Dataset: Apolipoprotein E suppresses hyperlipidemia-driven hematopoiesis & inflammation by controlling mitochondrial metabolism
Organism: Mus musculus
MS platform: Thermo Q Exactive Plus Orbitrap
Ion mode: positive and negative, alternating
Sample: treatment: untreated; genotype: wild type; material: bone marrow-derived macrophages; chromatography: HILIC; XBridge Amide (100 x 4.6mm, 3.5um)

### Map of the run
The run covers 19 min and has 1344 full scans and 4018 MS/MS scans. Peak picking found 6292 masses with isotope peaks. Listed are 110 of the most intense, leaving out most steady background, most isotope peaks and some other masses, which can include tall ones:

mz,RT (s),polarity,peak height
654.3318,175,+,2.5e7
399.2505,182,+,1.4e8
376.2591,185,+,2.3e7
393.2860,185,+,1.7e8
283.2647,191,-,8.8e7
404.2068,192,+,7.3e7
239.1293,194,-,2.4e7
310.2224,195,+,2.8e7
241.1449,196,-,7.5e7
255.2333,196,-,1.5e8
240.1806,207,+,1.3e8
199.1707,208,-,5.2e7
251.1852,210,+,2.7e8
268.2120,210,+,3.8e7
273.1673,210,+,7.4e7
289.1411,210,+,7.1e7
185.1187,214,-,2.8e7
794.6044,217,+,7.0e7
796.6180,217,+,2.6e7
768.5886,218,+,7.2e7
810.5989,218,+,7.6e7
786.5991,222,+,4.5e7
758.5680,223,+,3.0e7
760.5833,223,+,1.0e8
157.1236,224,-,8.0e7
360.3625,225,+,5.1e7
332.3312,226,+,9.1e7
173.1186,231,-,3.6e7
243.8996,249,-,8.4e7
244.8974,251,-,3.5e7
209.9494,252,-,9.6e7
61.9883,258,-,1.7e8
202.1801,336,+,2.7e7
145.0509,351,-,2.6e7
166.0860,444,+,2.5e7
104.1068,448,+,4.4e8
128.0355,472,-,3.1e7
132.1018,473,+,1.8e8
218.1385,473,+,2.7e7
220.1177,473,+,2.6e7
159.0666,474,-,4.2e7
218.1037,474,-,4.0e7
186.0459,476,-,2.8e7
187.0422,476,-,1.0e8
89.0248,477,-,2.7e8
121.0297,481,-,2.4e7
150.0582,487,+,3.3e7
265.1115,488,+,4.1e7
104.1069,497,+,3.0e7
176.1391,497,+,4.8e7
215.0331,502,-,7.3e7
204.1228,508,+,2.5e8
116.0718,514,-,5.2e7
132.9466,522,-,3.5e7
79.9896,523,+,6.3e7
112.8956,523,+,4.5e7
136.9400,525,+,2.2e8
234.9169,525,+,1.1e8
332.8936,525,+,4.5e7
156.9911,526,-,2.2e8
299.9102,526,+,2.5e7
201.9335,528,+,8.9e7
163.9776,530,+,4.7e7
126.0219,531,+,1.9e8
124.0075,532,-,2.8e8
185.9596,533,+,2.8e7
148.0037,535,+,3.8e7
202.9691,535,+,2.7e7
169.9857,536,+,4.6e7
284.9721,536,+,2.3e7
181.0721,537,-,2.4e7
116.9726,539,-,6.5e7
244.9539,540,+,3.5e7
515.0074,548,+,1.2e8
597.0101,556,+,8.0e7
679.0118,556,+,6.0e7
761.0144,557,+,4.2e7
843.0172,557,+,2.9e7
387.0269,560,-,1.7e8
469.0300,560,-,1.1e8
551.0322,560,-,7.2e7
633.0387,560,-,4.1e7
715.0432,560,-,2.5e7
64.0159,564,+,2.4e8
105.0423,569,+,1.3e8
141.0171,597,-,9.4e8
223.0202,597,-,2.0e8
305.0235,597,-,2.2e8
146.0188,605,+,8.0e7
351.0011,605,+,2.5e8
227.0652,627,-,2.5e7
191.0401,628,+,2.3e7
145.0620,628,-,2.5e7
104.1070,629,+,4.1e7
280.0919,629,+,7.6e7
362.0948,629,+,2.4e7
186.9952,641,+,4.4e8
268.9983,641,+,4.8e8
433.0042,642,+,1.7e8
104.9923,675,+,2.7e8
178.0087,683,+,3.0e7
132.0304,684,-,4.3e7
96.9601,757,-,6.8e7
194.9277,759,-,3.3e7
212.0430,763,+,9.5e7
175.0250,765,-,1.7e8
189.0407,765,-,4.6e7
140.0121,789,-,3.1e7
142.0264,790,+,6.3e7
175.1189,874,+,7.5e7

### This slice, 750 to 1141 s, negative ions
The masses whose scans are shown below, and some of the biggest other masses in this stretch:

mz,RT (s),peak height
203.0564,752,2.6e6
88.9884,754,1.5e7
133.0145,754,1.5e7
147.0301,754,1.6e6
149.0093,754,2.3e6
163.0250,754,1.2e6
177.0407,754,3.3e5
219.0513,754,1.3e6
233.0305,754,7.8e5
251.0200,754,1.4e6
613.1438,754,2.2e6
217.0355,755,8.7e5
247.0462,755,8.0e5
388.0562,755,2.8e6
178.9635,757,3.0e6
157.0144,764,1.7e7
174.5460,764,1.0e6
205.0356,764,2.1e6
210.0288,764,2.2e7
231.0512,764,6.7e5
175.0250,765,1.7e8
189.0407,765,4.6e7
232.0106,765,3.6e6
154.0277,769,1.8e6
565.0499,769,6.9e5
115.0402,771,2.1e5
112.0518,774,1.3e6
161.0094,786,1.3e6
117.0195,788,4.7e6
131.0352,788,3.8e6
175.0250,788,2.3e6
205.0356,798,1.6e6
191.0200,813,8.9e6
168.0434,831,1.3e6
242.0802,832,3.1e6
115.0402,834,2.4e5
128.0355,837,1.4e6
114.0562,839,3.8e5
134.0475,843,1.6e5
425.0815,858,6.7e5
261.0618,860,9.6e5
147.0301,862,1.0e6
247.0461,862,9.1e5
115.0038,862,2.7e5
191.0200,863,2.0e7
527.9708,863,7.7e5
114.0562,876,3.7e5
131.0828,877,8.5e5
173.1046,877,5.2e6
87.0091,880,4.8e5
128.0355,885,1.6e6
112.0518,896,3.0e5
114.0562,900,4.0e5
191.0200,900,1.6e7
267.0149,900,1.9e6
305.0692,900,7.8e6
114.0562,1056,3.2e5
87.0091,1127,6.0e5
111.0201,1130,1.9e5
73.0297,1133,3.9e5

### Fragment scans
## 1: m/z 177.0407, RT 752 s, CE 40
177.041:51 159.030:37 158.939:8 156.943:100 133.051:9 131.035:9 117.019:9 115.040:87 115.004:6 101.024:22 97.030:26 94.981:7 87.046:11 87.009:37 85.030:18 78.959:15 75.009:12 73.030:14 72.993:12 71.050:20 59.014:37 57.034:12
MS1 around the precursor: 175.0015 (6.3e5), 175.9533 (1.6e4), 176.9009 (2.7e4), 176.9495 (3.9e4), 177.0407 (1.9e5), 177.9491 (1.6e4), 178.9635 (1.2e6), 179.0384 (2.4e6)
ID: Best ion formula, uncertain: C6H9O6-. Another ion of the same compound would help confirm this. Confidence 0.89.
Fragment ions: 57.034 C3H5O-; 59.014 C2H3O2-; 71.050 C4H7O-; 72.993 C2HO3-; 73.030 C3H5O2-; 75.009 C2H3O3-; 85.030 C4H5O2- loss of C2H4O4; 87.009 C3H3O3- loss of C3H6O3; 87.046 C4H7O2- loss of C2H2O4; 97.030 C5H5O2- loss of CH4O4; 101.024 C4H5O3- loss of C2H4O3; 115.004 C4H3O4- loss of C2H6O2; 115.040 C5H7O3- loss of CH2O3; 117.019 C4H5O4- loss of C2H4O2; 131.035 C5H7O4- loss of CH2O2; 133.051 C5H9O4- loss of CO2; 159.030 C6H7O5- loss of H2O; 177.041 precursor

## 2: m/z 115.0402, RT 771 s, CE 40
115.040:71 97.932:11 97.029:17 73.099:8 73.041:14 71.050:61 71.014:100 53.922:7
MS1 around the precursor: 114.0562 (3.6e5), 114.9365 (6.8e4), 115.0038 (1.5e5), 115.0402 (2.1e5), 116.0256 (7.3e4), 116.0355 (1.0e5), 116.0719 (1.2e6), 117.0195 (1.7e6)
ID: C5H7O3-; most likely C5H8O3 as [M-H]-. No structure assigned. A better scan would help confirm this. Confidence 0.92. The spectrum may be mixed.
Possible structures for C5H8O3 [M-H]- (probability): Levulinic acid, CC(=O)CCC(=O)O (23%); 3-hydroxycyclobutane-1-carboxylic acid, O=C(O)C1CC(O)C1 (10%); 5-oxopentanoate, O=CCCCC(=O)O (8%); other (59%)
Fragment ions: 71.014 C3H3O2- loss of C2H4O; 71.050 C4H7O- loss of CO2; 97.029 C5H5O2- loss of H2O; 115.040 precursor

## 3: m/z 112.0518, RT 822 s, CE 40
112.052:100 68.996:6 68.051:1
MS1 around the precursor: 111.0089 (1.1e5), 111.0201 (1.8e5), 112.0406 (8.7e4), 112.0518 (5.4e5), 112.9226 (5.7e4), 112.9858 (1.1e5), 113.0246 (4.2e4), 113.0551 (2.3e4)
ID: C4H6N3O-; most likely C4H7N3O as [M-H]-. No structure assigned.

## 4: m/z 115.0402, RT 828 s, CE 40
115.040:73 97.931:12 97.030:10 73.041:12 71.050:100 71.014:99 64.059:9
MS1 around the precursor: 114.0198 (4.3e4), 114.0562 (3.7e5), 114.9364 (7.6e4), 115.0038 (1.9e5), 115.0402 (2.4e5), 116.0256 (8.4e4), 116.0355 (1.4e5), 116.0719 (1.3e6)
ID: C5H7O3-; most likely C5H8O3 as [M-H]-. No structure assigned. A better scan would help confirm this. Confidence 0.92. The spectrum may be mixed.
Possible structures for C5H8O3 [M-H]- (probability): Levulinic acid, CC(=O)CCC(=O)O (23%); 3-hydroxycyclobutane-1-carboxylic acid, O=C(O)C1CC(O)C1 (10%); 5-oxopentanoate, O=CCCCC(=O)O (8%); other (59%)
Fragment ions: 71.014 C3H3O2- loss of C2H4O; 71.050 C4H7O- loss of CO2; 97.030 C5H5O2- loss of H2O; 115.040 precursor

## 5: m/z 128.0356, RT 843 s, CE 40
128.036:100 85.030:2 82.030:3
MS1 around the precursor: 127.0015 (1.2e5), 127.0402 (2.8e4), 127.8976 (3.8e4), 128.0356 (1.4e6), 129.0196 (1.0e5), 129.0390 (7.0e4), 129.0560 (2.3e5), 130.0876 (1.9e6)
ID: Ion formula C5H6NO3-; adduct and structure open. A better scan would help confirm this. Confidence 0.98.
Fragment ions: 82.030 C4H4NO- loss of CH2O2; 85.030 C4H5O2- loss of HNCO; 128.036 precursor

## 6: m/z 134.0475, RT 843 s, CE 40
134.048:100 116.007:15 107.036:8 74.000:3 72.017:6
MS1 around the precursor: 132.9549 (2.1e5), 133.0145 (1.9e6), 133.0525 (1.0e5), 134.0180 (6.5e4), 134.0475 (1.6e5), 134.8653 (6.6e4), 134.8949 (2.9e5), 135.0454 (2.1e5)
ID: Ion formula C5H4N5-; adduct and structure open. A better scan would help confirm this.

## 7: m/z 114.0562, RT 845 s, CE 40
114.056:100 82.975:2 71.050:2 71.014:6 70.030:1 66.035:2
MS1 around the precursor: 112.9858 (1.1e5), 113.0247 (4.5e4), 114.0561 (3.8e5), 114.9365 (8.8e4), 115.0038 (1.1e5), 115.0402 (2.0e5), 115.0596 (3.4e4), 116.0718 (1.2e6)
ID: C5H8NO2-; most likely C5H9NO2 as [M-H]-. No structure assigned. Confidence 0.75.
Fragment ions: 66.035 C4H4N- loss of CH4O2; 70.030 C3H4NO- loss of C2H4O; 71.014 C3H3O2- loss of C2H5N; 71.050 C4H7O- loss of HNCO; 114.056 precursor

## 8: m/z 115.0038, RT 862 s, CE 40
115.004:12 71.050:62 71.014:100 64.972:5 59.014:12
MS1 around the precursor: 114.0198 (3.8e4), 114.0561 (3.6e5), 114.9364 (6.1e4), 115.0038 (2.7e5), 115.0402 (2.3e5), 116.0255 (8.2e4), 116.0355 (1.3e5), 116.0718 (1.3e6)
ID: [M-H]- of C4H4O4; a weak lead is Fumaric acid, O=C(O)C=CC(=O)O or something close to it. Confidence 0.66. The spectrum may be mixed.
Possible structures for C4H4O4 [M-H]- (probability): Fumaric acid, O=C(O)C=CC(=O)O (33%); other (67%)
Fragment ions: 59.014 C2H3O2- loss of C2O2; 71.014 C3H3O2- loss of CO2; 115.004 precursor

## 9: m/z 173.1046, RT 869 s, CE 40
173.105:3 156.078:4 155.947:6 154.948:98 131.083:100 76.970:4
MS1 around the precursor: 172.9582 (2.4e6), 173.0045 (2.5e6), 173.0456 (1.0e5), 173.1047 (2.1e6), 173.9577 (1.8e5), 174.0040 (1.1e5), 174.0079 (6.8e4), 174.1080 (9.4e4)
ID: Likely Arginine, NC(N)=NCCCC(N)C(=O)O (C6H14N4O2, [M-H]-). Confidence 0.79. Likely class: Carboxylic acids and derivatives. The spectrum may be mixed.
Possible structures for C6H14N4O2 [M-H]- (probability): Arginine, NC(N)=NCCCC(N)C(=O)O (79%); other (21%)
Fragment ions: 131.083 C5H11N2O2- loss of CH2N2; 156.078 C6H10N3O2- loss of NH3; 173.105 precursor

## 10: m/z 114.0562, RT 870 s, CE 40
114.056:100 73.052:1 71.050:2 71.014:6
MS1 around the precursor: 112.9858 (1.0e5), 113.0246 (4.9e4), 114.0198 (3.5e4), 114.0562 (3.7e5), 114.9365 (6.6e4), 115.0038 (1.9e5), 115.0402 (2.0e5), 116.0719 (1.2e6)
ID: C5H8NO2-; most likely C5H9NO2 as [M-H]-. No structure assigned. Confidence 0.88.
Fragment ions: 71.014 C3H3O2- loss of C2H5N; 71.050 C4H7O- loss of HNCO; 114.056 precursor

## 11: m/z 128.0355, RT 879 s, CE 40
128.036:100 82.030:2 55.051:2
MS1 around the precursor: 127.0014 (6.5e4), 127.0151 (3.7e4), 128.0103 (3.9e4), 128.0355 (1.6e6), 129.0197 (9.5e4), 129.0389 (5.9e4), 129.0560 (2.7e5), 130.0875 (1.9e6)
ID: Ion formula C5H6NO3-; adduct and structure open. Confidence 0.98. Likely class: Carboxylic acids and derivatives. A better scan would help confirm this.
Fragment ions: 82.030 C4H4NO- loss of CH2O2; 128.036 precursor

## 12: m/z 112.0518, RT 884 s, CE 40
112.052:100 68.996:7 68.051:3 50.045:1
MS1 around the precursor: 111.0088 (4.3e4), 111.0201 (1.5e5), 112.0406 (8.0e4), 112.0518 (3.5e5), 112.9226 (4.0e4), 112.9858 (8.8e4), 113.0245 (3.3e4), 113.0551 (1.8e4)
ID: C4H6N3O-; most likely C4H7N3O as [M-H]-. No structure assigned.

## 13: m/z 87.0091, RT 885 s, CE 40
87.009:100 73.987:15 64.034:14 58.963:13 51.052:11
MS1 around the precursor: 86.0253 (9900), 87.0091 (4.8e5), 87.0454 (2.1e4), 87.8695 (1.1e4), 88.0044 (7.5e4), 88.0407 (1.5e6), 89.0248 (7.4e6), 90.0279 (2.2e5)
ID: Best ion formula, uncertain: C3H3O3-.

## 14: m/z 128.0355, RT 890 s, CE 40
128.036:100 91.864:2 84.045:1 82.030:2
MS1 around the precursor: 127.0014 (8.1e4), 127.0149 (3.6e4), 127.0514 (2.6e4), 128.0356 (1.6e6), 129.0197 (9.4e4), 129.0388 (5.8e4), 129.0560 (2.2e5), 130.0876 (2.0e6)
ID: Ion formula C5H6NO3-; adduct and structure open. Confidence 1.00.
Fragment ions: 82.030 C4H4NO- loss of CH2O2; 84.045 C4H6NO- loss of CO2; 128.036 precursor

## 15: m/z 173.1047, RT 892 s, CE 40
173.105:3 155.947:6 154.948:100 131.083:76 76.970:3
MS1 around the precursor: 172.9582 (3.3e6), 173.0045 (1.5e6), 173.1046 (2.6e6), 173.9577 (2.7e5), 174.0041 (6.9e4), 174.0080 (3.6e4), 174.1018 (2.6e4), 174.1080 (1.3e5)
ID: Likely Arginine, NC(N)=NCCCC(N)C(=O)O (C6H14N4O2, [M-H]-). Much of the strong signal is not assigned to this ion. The spectrum may be mixed.

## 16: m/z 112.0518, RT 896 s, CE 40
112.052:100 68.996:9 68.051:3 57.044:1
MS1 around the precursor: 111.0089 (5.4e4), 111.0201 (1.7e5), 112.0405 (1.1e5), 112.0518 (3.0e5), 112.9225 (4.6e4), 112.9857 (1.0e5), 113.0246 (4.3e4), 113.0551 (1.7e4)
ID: C4H6N3O-; most likely C4H7N3O as [M-H]-. No structure assigned.

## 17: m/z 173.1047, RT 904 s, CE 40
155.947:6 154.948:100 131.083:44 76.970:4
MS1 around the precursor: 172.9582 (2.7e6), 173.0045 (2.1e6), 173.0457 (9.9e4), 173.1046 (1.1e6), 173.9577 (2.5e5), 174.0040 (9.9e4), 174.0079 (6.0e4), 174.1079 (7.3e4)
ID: Likely Arginine, NC(N)=NCCCC(N)C(=O)O (C6H14N4O2, [M-H]-). Much of the strong signal is not assigned to this ion. The spectrum may be mixed.

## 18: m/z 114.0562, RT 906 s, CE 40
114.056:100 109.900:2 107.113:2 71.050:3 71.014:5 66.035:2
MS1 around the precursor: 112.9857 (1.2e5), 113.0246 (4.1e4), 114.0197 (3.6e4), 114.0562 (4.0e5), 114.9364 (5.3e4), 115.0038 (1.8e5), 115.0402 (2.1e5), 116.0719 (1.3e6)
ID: C5H8NO2-; most likely C5H9NO2 as [M-H]-. No structure assigned. Confidence 0.73.
Fragment ions: 66.035 C4H4N- loss of CH4O2; 71.014 C3H3O2- loss of C2H5N; 71.050 C4H7O- loss of HNCO; 114.056 precursor

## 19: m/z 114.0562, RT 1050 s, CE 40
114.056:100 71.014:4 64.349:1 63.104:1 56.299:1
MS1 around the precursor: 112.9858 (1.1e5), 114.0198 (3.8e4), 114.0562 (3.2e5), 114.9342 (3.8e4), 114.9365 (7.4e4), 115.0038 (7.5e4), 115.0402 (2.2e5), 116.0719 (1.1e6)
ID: Ion formula C5H8NO2-; adduct and structure open. A better scan would help confirm this.

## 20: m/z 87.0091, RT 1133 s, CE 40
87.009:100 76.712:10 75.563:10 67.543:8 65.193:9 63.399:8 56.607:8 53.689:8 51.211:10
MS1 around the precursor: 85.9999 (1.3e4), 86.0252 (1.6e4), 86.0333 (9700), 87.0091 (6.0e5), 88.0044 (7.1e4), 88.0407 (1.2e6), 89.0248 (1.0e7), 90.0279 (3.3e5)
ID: Ion formula C3H3O3-; adduct and structure open. A better scan would help confirm this.

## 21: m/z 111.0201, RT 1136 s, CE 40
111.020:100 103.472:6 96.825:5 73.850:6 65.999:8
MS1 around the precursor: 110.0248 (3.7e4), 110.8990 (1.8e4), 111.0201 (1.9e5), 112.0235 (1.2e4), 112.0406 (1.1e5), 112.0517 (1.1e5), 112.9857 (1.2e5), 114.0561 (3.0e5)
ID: Ion formula C4H3N2O2-; adduct and structure open. A better scan would help confirm this.

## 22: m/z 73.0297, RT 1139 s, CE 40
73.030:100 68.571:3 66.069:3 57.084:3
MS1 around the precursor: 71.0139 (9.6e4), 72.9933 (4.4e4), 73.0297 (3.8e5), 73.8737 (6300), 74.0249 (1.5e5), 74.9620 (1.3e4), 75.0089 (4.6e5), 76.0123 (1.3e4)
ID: Ion formula C3H5O2-; adduct and structure open. Possibly formed in the source.

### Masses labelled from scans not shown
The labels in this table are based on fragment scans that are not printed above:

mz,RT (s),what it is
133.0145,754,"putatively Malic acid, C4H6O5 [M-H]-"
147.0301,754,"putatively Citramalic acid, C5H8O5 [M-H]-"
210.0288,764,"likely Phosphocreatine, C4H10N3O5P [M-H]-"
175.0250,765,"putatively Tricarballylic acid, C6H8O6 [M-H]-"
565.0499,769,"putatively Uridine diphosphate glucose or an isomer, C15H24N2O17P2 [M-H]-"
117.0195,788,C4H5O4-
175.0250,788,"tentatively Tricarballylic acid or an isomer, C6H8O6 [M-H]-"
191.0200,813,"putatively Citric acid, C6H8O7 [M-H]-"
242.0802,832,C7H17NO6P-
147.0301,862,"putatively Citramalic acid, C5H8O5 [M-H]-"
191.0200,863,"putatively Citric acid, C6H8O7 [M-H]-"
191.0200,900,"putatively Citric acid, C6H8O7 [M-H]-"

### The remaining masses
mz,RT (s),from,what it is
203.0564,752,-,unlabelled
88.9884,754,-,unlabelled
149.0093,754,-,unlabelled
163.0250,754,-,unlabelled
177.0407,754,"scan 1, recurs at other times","tentatively C6H9O6- (perhaps background, or a peak's tail)"
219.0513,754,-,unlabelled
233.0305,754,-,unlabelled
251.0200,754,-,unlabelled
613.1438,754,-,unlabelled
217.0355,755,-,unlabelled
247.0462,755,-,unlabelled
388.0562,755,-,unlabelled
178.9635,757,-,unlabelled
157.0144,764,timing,probably [M-H-H2O]- of the molecule that gives 175.0250 (putatively Tricarballylic acid)
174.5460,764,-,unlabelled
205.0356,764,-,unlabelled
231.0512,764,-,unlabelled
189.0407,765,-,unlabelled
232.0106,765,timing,probably [M+Na-2H]- of the molecule that gives 210.0288 (likely Phosphocreatine)
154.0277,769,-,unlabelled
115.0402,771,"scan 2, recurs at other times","probably C5H8O3 [M-H]- (the spectrum may be mixed) (perhaps background, or a peak's tail)"
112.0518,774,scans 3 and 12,probably C4H7N3O [M-H]-
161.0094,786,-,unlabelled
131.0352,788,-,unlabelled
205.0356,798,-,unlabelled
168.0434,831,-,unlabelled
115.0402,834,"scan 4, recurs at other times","probably C5H8O3 [M-H]- (the spectrum may be mixed) (perhaps background, or a peak's tail)"
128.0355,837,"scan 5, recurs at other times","probably C5H6NO3- (perhaps background, or a peak's tail)"
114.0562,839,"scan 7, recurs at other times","probably C5H9NO2 [M-H]- (perhaps background, or a peak's tail)"
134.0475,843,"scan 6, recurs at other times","probably C5H4N5- (perhaps background, or a peak's tail)"
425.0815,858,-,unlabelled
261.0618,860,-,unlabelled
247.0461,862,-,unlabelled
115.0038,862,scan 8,"tentatively Fumaric acid or an isomer, C4H4O4 [M-H]- (the spectrum may be mixed)"
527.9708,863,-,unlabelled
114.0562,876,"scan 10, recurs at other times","probably C5H9NO2 [M-H]- (perhaps background, or a peak's tail)"
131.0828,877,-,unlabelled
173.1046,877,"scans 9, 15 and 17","likely Arginine, C6H14N4O2 [M-H]- (the spectrum may be mixed)"
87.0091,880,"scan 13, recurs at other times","tentatively C3H3O3- (perhaps background, or a peak's tail)"
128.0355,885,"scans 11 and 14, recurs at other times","probably C5H6NO3- (perhaps background, or a peak's tail)"
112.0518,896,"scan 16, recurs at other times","probably C4H7N3O [M-H]- (perhaps background, or a peak's tail)"
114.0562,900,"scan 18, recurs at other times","probably C5H9NO2 [M-H]- (perhaps background, or a peak's tail)"
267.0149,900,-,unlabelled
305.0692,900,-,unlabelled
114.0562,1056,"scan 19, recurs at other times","probably C5H8NO2- (perhaps background, or a peak's tail)"
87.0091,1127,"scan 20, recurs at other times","probably C3H3O3- (perhaps background, or a peak's tail)"
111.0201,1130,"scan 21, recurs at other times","probably C4H3N2O2- (perhaps background, or a peak's tail)"
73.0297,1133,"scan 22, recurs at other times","probably C3H5O2- (perhaps background, or a peak's tail)"

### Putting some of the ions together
- At 764 s, 2 masses probably come from one molecule, likely Phosphocreatine (C4H10N3O5P): 210.0288 [M-H]- and 232.0106 [M+Na-2H]-.
- At 765 s, 2 masses probably come from one molecule, putatively Tricarballylic acid (C6H8O6): 175.0250 [M-H]- and 157.0144 [M-H-H2O]-.